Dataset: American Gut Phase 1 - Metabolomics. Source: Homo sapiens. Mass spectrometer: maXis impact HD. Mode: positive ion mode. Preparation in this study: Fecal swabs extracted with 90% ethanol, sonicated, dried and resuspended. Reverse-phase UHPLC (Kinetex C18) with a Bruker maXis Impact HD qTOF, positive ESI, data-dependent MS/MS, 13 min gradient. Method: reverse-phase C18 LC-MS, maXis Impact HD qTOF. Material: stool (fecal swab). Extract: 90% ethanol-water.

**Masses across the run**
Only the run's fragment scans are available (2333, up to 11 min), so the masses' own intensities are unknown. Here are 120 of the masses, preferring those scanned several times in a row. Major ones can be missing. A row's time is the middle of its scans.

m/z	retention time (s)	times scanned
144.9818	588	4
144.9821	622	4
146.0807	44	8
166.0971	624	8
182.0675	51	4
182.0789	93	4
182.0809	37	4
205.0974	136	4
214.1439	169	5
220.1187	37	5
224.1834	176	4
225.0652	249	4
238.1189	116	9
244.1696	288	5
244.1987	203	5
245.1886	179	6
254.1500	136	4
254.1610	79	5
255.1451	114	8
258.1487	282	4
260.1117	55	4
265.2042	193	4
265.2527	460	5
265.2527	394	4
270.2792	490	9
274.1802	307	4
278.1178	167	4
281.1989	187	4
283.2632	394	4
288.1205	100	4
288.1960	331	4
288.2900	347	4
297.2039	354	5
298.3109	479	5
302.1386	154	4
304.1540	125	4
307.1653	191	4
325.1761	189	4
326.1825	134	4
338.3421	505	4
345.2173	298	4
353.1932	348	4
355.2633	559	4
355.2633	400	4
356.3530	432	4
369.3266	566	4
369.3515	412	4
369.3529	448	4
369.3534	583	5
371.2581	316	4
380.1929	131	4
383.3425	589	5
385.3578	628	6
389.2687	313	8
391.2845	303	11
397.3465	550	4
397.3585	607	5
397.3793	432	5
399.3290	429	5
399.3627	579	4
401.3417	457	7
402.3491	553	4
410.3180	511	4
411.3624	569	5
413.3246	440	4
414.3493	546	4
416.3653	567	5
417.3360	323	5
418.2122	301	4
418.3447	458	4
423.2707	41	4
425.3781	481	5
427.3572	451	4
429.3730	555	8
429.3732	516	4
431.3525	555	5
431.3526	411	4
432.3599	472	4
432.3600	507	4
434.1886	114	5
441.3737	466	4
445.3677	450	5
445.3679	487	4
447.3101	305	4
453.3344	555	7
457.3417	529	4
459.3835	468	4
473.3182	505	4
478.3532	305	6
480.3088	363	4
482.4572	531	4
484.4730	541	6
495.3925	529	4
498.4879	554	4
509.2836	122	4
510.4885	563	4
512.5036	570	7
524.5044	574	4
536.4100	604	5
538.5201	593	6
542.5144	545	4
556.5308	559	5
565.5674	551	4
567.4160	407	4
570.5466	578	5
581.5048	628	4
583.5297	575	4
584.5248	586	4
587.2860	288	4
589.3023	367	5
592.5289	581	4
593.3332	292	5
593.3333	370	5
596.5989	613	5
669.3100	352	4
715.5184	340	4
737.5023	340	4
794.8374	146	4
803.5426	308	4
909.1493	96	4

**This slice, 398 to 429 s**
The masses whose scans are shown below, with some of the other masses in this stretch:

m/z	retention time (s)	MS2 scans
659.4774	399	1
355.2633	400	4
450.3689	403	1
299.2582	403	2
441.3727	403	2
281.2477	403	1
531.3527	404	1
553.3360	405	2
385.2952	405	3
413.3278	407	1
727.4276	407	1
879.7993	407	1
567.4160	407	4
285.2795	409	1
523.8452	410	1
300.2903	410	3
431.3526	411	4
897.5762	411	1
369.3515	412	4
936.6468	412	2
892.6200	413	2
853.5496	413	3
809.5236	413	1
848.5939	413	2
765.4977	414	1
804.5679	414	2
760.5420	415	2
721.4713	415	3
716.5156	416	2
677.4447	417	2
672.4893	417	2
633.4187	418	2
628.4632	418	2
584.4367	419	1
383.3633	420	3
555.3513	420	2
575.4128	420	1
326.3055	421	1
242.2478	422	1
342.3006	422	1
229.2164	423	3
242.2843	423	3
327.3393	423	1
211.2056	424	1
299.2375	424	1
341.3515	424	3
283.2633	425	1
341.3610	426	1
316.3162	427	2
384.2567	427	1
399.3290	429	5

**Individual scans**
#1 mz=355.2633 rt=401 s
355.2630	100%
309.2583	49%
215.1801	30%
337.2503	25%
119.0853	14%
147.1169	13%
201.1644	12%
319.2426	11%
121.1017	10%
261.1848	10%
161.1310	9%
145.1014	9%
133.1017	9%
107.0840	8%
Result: Likely formula C24H38O4 ([M+H-2H2O]+, ion C24H35O2+). Class: Steroids and steroid derivatives.
Ranked candidates for C24H38O4 [M+H-2H2O]+:
12-Ketolithocholic acid, CC(CCC(=O)O)C1CCC2C3CCC4CC(O)CCC4(C)C3CC(=O)C12C, p=0.25
something else, p=0.75
Peak formulas, by exact mass:
119.0853 = C9H11+
121.1017 = C9H13+
145.1014 = C11H13+
147.1169 = C11H15+
201.1644 = C15H21+
215.1801 = C16H23+
261.1848 = C17H25O2+
309.2583 = C23H33+
319.2426 = C24H31+
355.2630 = C24H35O2+ (precursor)

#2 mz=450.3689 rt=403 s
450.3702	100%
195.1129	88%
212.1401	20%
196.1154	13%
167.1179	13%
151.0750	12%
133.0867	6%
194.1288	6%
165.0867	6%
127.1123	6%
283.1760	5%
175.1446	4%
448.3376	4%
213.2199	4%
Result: Ion formula probably C26H48N3O3+.
Peak formulas, by exact mass:
127.1123 = C8H15O+
151.0750 = C9H11O2+
167.1179 = C9H15N2O+
175.1446 = C8H19N2O2+
194.1288 = C10H16N3O+
195.1129 = C10H15N2O2+
450.3702 = C26H48N3O3+ (precursor)

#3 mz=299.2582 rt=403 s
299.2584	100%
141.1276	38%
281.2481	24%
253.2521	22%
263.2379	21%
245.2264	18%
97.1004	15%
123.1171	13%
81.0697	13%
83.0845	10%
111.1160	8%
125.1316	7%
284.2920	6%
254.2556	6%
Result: Likely formula C18H34O3 ([M+H]+, ion C18H35O3+). Class: Fatty Acyls.
Ranked candidates for C18H34O3 [M+H]+:
10-Oxooctadecanoic acid, CCCCCCCCC(=O)CCCCCCCCC(=O)O, p=0.26
FA 18:1+1O, CCCCCCCCC1OC1CCCCCCCC(=O)O, p=0.05
something else, p=0.69
Peak formulas, by exact mass:
81.0697 = C6H9+
83.0845 = C6H11+
97.1004 = C7H13+
111.1160 = C8H15+
123.1171 = C9H15+
125.1316 = C9H17+
141.1276 = C9H17O+
245.2264 = C18H29+
253.2521 = C17H33O+
281.2481 = C18H33O2+
299.2584 = C18H35O3+ (precursor)

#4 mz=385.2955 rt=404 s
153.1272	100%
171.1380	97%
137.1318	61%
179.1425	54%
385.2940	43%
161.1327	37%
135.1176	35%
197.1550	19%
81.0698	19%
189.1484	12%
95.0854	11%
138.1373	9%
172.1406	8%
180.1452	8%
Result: Ion formula probably C22H41O5+.
Peak formulas, by exact mass:
81.0698 = C6H9+
95.0854 = C7H11+
135.1176 = C10H15+
137.1318 = C10H17+
153.1272 = C10H17O+
161.1327 = C12H17+
171.1380 = C10H19O2+
179.1425 = C12H19O+
189.1484 = C10H21O3+
385.2940 = C22H41O5+ (precursor)

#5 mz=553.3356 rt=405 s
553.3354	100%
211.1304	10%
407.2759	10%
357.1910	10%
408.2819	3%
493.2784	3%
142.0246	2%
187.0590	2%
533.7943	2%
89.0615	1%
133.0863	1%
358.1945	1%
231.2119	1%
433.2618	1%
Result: Likely formula C28H50O9 ([M+Na]+, ion C28H50NaO9+). Class: Fatty Acyls.
Ranked candidates for C28H50O9 [M+Na]+:
CCCCCCC=CCC(CC(=O)OC(CCCCCCC)CC(=O)O)OC1OC(C)C(O)C(O)C1O, p=0.12
CCCCCCCC=CC(CC(=O)O)OC(=O)CC(CCCCCCC)OC1OC(C)C(O)C(O)C1O (in silico), p=0.11
something else, p=0.77
Peak formulas, by exact mass:
187.0590 = C8H11O5+
211.1304 = C10H20NaO3+
357.1910 = C18H29O7+
407.2759 = C22H40NaO5+
493.2784 = C25H42NaO8+
553.3354 = C28H50NaO9+ (precursor)

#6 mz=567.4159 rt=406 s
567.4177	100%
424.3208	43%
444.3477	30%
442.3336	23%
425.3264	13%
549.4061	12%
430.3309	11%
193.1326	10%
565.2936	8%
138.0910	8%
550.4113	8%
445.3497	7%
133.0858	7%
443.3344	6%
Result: Likely formula C35H54N2O4 ([M+H]+, ion C35H55N2O4+). Class: Steroids and steroid derivatives.
Ranked candidates for C35H54N2O4 [M+H]+:
COc1ccccc1N1CCN(C(=O)CCC(C)C2CCC3C4CCC5CC(O)CCC5(C)C4CC(O)C23C)CC1, p=0.13
COc1ccccc1N1CCN(C(=O)CCC(C)C2CCC3C4C(O)CC5CC(O)CCC5(C)C4CCC23C)CC1 (in silico), p=0.08
COc1ccc(N2CCN(C(=O)CCC(C)C3CCC4C5C(O)CC6CC(O)CCC6(C)C5CCC34C)CC2)cc1, p=0.06
something else, p=0.73
Peak formulas, by exact mass:
138.0910 = C8H12NO+
193.1326 = C11H17N2O+
424.3208 = C28H42NO2+
430.3309 = C27H44NO3+
444.3477 = C28H46NO3+
549.4061 = C35H53N2O3+
550.4113 = C35H54N2O3+•
567.4177 = C35H55N2O4+ (precursor)

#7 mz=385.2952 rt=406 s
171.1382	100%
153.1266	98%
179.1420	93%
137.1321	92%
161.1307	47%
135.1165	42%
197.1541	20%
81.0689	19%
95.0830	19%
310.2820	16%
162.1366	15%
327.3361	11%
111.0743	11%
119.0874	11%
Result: Ion formula probably C22H41O5+.
Peak formulas, by exact mass:
81.0689 = C6H9+
135.1165 = C10H15+
137.1321 = C10H17+
153.1266 = C10H17O+
171.1382 = C10H19O2+
179.1420 = C12H19O+
197.1541 = C12H21O2+

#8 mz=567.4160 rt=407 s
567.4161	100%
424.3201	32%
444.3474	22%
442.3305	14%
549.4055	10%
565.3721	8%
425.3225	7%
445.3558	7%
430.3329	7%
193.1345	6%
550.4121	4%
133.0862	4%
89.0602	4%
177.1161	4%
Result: Likely formula C35H54N2O4 ([M+H]+, ion C35H55N2O4+). Class: Steroids and steroid derivatives.
Ranked candidates for C35H54N2O4 [M+H]+:
COc1ccccc1N1CCN(C(=O)CCC(C)C2CCC3C4CCC5CC(O)CCC5(C)C4CC(O)C23C)CC1, p=0.13
COc1ccccc1N1CCN(C(=O)CCC(C)C2CCC3C4C(O)CC5CC(O)CCC5(C)C4CCC23C)CC1 (in silico), p=0.08
COc1ccc(N2CCN(C(=O)CCC(C)C3CCC4C5C(O)CC6CC(O)CCC6(C)C5CCC34C)CC2)cc1, p=0.06
something else, p=0.73
Peak formulas, by exact mass:
424.3201 = C28H42NO2+
442.3305 = C28H44NO3+
444.3474 = C28H46NO3+
445.3558 = C31H45N2+
549.4055 = C35H53N2O3+
550.4121 = C35H54N2O3+•
567.4161 = C35H55N2O4+ (precursor)

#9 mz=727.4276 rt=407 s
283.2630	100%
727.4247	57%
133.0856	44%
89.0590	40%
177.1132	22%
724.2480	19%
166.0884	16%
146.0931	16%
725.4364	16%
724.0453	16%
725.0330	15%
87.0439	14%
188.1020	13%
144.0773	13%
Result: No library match. No formula scored well. Small ions: 89.0590 C4H9O2+, 87.0439 C4H7O2+.

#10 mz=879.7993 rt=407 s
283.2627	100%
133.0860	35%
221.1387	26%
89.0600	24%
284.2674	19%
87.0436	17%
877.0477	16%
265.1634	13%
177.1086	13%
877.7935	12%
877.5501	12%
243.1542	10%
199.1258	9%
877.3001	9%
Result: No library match. No formula scored well. Small ions: 89.0600 C4H9O2+, 87.0436 C4H7O2+.

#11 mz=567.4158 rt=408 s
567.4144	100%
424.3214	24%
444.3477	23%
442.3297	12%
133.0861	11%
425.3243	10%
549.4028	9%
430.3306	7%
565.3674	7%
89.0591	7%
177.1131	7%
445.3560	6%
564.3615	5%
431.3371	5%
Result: Likely formula C35H54N2O4 ([M+H]+, ion C35H55N2O4+).
Ranked candidates for C35H54N2O4 [M+H]+:
COc1ccccc1N1CCN(C(=O)CCC(C)C2CCC3C4CCC5CC(O)CCC5(C)C4CC(O)C23C)CC1, p=0.13
COc1ccccc1N1CCN(C(=O)CCC(C)C2CCC3C4C(O)CC5CC(O)CCC5(C)C4CCC23C)CC1 (in silico), p=0.08
COc1ccc(N2CCN(C(=O)CCC(C)C3CCC4C5C(O)CC6CC(O)CCC6(C)C5CCC34C)CC2)cc1, p=0.06
something else, p=0.73
Peak formulas, by exact mass:
424.3214 = C28H42NO2+
430.3306 = C27H44NO3+
442.3297 = C28H44NO3+
444.3477 = C28H46NO3+
445.3560 = C31H45N2+
549.4028 = C35H53N2O3+
567.4144 = C35H55N2O4+ (precursor)

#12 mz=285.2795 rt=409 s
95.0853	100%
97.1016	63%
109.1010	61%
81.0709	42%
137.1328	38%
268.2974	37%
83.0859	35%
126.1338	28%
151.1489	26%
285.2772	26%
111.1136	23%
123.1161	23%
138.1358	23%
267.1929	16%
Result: Ion formula C18H37O2+; adduct and structure open.
Peak formulas, by exact mass:
83.0859 = C6H11+
95.0853 = C7H11+
97.1016 = C7H13+
109.1010 = C8H13+
123.1161 = C9H15+
137.1328 = C10H17+
151.1489 = C11H19+
285.2772 = C18H37O2+ (precursor)

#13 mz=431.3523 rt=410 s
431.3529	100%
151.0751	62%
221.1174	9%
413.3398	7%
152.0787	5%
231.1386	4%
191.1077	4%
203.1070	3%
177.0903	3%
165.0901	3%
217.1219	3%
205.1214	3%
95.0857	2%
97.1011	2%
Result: Ion formula C28H47O3+; adduct and structure open. Class: Prenol lipids.
Peak formulas, by exact mass:
151.0751 = C9H11O2+
165.0901 = C10H13O2+
177.0903 = C11H13O2+
203.1070 = C13H15O2+
205.1214 = C13H17O2+
217.1219 = C14H17O2+
221.1174 = C13H17O3+
231.1386 = C15H19O2+
413.3398 = C28H45O2+
431.3529 = C28H47O3+ (precursor)

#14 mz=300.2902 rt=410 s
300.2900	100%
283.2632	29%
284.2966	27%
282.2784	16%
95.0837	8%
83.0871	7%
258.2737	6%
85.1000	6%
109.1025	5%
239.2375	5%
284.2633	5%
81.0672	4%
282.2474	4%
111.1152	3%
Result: [M+H]+ of C18H37NO2; probably Palmitoylethanolamide, CCCCCCCCCCCCCCCC(=O)NCCO or a near isomer.

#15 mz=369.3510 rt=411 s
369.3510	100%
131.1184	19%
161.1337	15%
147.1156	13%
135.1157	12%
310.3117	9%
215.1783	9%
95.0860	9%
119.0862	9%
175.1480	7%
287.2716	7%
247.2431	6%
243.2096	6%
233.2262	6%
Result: Ion formula C27H45+; adduct and structure open.

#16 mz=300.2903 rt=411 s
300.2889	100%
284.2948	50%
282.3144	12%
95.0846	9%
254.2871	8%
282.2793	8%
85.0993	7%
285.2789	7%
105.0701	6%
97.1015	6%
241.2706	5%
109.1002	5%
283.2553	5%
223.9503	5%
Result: Likely formula C18H37NO2 ([M+H]+, ion C18H38NO2+).

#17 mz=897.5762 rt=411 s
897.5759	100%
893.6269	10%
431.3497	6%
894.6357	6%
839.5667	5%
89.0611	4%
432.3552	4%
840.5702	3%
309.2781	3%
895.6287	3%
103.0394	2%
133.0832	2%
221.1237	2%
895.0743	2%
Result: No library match. No formula scored well. Small ions: 103.0394 C4H7O3+.

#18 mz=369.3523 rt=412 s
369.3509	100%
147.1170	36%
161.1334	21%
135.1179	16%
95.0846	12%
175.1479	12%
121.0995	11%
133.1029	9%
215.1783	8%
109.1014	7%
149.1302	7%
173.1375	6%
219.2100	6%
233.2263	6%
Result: Ion formula C27H45+; adduct and structure open.

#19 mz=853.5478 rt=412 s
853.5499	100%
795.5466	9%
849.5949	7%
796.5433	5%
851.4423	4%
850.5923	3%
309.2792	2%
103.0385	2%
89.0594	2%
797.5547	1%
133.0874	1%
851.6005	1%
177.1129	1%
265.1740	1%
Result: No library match. No formula scored well. Small ions: 103.0385 C4H7O3+, 89.0594 C4H9O2+.

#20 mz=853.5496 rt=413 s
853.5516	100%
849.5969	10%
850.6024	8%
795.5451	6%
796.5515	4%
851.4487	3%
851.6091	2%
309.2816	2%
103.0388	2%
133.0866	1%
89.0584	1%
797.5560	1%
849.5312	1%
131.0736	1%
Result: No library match. No formula scored well. Small ions: 103.0388 C4H7O3+.

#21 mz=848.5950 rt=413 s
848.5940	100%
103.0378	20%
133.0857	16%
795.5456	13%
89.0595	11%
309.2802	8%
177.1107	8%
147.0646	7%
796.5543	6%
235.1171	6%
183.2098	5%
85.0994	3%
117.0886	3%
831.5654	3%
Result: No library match. No formula scored well. Neutral losses: NH3 to 831.5654. Small ions: 89.0595 C4H9O2+.

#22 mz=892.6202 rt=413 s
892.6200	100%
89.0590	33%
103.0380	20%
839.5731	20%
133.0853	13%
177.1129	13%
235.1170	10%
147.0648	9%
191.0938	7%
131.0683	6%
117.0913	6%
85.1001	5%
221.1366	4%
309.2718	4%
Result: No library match. No formula scored well. Small ions: 117.0913 C6H13O2+, 89.0590 C4H9O2+.

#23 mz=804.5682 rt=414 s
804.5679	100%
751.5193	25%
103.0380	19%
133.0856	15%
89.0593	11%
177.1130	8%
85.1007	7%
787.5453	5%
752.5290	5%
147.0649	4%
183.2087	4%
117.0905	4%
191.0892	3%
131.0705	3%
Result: [M+NH4]+ of C39H78O15; probably CCCCCCCCCCCCCOCCOCCOCCOCCOCCOCCOCCOCCOCCOCCOCCOCCOCC(=O)O or a near isomer.
Peak formulas, by exact mass:
85.1007 = C6H13+
89.0593 = C4H9O2+
103.0380 = C4H7O3+
117.0905 = C6H13O2+
131.0705 = C6H11O3+
147.0649 = C6H11O4+
751.5193 = C39H75O13+
804.5679 = C39H82NO15+ (precursor)

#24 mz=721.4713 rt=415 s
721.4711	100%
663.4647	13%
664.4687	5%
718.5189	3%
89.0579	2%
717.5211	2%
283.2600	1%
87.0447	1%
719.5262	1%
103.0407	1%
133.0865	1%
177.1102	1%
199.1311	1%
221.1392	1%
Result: [M+Na]+ of C35H70O13; probably CCCCCCCCCCCCCOCCOCCOCCOCCOCCOCCOCCOCCOCCOCCOCC(=O)O or a near isomer.
Peak formulas, by exact mass:
87.0447 = C4H7O2+
199.1311 = C9H20NaO3+
721.4711 = C35H70NaO13+ (precursor)

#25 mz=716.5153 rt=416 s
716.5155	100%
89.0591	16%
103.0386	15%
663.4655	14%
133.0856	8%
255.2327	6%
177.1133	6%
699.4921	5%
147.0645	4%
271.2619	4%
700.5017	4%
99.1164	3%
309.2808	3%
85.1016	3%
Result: Elutes with scan 24, and together they fit one molecule, C35H70O13, as [M+Na]+ there and [M+NH4]+ here. That would make the ion C35H74NO13+.
Ranked candidates for C35H70O13 [M+NH4]+:
CCCCCCCCCCCCCOCCOCCOCCOCCOCCOCCOCCOCCOCCOCCOCC(=O)O, p=0.49
something else, p=0.51
Peak formulas, by exact mass:
85.1016 = C6H13+
89.0591 = C4H9O2+
99.1164 = C7H15+
103.0386 = C4H7O3+
147.0645 = C6H11O4+
271.2619 = C17H35O2+
663.4655 = C35H67O11+
716.5155 = C35H74NO13+ (precursor)

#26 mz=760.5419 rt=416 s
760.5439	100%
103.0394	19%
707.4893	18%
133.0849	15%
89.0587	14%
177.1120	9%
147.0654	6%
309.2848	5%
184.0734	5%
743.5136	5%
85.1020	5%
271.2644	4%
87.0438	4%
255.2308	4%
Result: Likely formula C37H74O14 ([M+NH4]+, ion C37H78NO14+). Class: Carboxylic acids and derivatives.
Ranked candidates for C37H74O14 [M+NH4]+:
CCCCCCCCCCCCCOCCOCCOCCOCCOCCOCCOCCOCCOCCOCCOCCOCC(=O)O, p=0.49
something else, p=0.51
Peak formulas, by exact mass:
85.1020 = C6H13+
87.0438 = C4H7O2+
89.0587 = C4H9O2+
103.0394 = C4H7O3+
147.0654 = C6H11O4+
255.2308 = C16H31O2+
743.5136 = C37H75O14+
760.5439 = C37H78NO14+ (precursor)

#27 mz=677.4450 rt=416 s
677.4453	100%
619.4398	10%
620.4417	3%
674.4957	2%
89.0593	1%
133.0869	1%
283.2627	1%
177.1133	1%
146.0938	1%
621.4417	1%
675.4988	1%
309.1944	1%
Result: Tentatively CCCCCCCCCCCCCOCCOCCOCCOCCOCCOCCOCCOCCOCCOCC(=O)O or a related isomer (C33H66O12, [M+Na]+). Another ion of the same compound would help confirm this.
Peak formulas, by exact mass:
89.0593 = C4H9O2+
283.2627 = C18H35O2+
677.4453 = C33H66NaO12+ (precursor)

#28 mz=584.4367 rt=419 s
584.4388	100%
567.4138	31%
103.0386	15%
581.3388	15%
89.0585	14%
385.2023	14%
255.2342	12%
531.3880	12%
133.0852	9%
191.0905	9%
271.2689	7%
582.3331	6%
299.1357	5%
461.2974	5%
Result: Ion formula probably C29H62NO10+.

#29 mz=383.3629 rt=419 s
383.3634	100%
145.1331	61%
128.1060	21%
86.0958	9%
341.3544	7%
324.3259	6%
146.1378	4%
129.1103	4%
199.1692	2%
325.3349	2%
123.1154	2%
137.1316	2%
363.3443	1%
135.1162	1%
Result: Likely formula C23H46N2O2 ([M+H]+, ion C23H47N2O2+).
Ranked candidates for C23H46N2O2 [M+H]+:
CCCCCCCCCCCCCCCC(=O)NCCCCCNC(C)=O (in silico), p=0.19
something else, p=0.81
Peak formulas, by exact mass:
86.0958 = C5H12N+
128.1060 = C7H14NO+
145.1331 = C7H17N2O+
324.3259 = C21H42NO+
383.3634 = C23H47N2O2+ (precursor)

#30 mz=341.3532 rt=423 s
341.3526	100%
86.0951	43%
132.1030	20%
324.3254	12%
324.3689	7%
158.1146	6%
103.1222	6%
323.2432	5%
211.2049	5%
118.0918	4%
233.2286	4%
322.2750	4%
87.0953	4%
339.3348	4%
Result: Ion formula probably C21H45N2O+.

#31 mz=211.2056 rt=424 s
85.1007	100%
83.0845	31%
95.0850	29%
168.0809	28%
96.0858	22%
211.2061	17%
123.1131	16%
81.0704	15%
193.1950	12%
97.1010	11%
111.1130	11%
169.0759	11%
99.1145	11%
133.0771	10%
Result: Ion formula C14H27O+; adduct and structure open.
Peak formulas, by exact mass:
81.0704 = C6H9+
83.0845 = C6H11+
85.1007 = C6H13+
95.0850 = C7H11+
97.1010 = C7H13+
193.1950 = C14H25+
211.2061 = C14H27O+ (precursor)

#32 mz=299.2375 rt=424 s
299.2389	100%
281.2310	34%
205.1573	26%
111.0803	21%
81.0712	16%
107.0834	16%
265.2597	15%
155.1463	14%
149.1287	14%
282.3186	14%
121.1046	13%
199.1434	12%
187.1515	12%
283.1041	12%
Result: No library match. No formula scored well. Small ions: 111.0803 C7H11O+.

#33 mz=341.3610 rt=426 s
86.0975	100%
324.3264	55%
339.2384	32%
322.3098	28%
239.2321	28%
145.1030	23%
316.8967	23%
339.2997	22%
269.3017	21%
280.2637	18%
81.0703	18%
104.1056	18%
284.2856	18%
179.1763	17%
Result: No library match. No formula scored well. Small ions: 81.0703 C6H9+.

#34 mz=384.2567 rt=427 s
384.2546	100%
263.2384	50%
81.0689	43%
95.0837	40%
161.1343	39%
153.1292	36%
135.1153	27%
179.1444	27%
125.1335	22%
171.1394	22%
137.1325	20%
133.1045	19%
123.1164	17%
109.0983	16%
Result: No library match. No formula scored well. Small ions: 137.1325 C10H17+, 123.1164 C9H15+.

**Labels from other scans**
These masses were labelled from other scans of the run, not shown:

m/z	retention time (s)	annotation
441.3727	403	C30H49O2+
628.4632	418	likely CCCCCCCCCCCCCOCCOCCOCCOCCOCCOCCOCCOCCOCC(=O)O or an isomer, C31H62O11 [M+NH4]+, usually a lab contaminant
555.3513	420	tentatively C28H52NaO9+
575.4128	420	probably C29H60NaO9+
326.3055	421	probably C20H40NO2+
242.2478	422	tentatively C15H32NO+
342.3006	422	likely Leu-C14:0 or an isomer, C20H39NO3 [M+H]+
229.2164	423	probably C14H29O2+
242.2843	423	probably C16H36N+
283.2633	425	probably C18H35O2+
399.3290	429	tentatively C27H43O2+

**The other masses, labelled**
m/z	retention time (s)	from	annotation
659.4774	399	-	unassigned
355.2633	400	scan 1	probably C24H38O4 [M+H-2H2O]+
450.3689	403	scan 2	tentatively C26H48N3O3+
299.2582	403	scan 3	probably C18H34O3 [M+H]+
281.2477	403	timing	probably [M+H-H2O]+ of the molecule that gives 299.2582 (C18H34O3)
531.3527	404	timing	probably [M+H]+ of the molecule that gives 553.3360 (C28H50O9)
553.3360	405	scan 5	probably C28H50O9 [M+Na]+
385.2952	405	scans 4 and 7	tentatively C22H41O5+
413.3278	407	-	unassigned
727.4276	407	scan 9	unassigned
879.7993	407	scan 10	unassigned
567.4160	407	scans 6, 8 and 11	probably C35H54N2O4 [M+H]+
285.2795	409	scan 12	C18H37O2+
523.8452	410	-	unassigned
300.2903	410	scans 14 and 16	likely Palmitoylethanolamide or an isomer, C18H37NO2 [M+H]+
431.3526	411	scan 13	C28H47O3+
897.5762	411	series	likely a PEG-type polymer or detergent, in a series with steps of C2H4O
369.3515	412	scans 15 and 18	probably C27H45+
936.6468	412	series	likely a PEG-type polymer or detergent, in a series with steps of C2H4O
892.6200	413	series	likely a PEG-type polymer or detergent, in a series with steps of C2H4O
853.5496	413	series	likely a PEG-type polymer or detergent, in a series with steps of C2H4O
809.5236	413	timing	probably [M+Na]+ of the molecule that gives 804.5679 (C39H78O15), usually a lab contaminant
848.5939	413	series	likely a PEG-type polymer or detergent, in a series with steps of C2H4O
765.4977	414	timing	probably [M+Na]+ of the molecule that gives 760.5420 (C37H74O14), in a PEG-type series, so probably a contaminant
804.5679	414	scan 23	likely CCCCCCCCCCCCCOCCOCCOCCOCCOCCOCCOCCOCCOCCOCCOCCOCCOCC(=O)O or an isomer, C39H78O15 [M+NH4]+, usually a lab contaminant
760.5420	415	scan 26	probably C37H74O14 [M+NH4]+, in a PEG-type series, so probably a contaminant
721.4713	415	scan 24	likely CCCCCCCCCCCCCOCCOCCOCCOCCOCCOCCOCCOCCOCCOCCOCC(=O)O or an isomer, C35H70O13 [M+Na]+, usually a lab contaminant
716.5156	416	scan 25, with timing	probably [M+NH4]+ of the molecule that gives 721.4713 (C35H70O13), usually a lab contaminant
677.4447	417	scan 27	tentatively CCCCCCCCCCCCCOCCOCCOCCOCCOCCOCCOCCOCCOCCOCC(=O)O or an isomer, C33H66O12 [M+Na]+, usually a lab contaminant
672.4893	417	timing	probably [M+NH4]+ of the molecule that gives 677.4447 (C33H66O12), usually a lab contaminant
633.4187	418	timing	probably [M+Na]+ of the molecule that gives 628.4632 (C31H62O11), usually a lab contaminant
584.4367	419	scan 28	tentatively C29H62NO10+, in a PEG-type series, so probably a contaminant
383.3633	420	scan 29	probably C23H46N2O2 [M+H]+
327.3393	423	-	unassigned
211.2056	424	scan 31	C14H27O+
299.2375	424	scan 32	unassigned
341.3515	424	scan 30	tentatively C21H45N2O+
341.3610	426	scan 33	unassigned
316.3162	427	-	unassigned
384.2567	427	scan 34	unassigned

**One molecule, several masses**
- At 403 s, 2 masses probably come from one molecule, C18H34O3: 299.2582 [M+H]+ and 281.2477 [M+H-H2O]+.
- At 405 s, 2 masses probably come from one molecule, C28H50O9: 553.3360 [M+Na]+ and 531.3527 [M+H]+.
- At 414 s, 2 masses probably come from one molecule, likely CCCCCCCCCCCCCOCCOCCOCCOCCOCCOCCOCCOCCOCCOCCOCCOCCOCC(=O)O or an isomer (C39H78O15), usually a lab contaminant: 804.5679 [M+NH4]+ and 809.5236 [M+Na]+.
- At 415 s, 2 masses probably come from one molecule, C37H74O14, in a PEG-type series, so probably a contaminant: 760.5420 [M+NH4]+ and 765.4977 [M+Na]+.
- At 415 s, 2 masses probably come from one molecule, likely CCCCCCCCCCCCCOCCOCCOCCOCCOCCOCCOCCOCCOCCOCCOCC(=O)O or an isomer (C35H70O13), usually a lab contaminant: 721.4713 [M+Na]+ and 716.5156 [M+NH4]+.
- At 417 s, 2 masses probably come from one molecule, tentatively CCCCCCCCCCCCCOCCOCCOCCOCCOCCOCCOCCOCCOCCOCC(=O)O or an isomer (C33H66O12), usually a lab contaminant: 677.4447 [M+Na]+ and 672.4893 [M+NH4]+.
- At 418 s, 2 masses probably come from one molecule, likely CCCCCCCCCCCCCOCCOCCOCCOCCOCCOCCOCCOCCOCC(=O)O or an isomer (C31H62O11), usually a lab contaminant: 628.4632 [M+NH4]+ and 633.4187 [M+Na]+.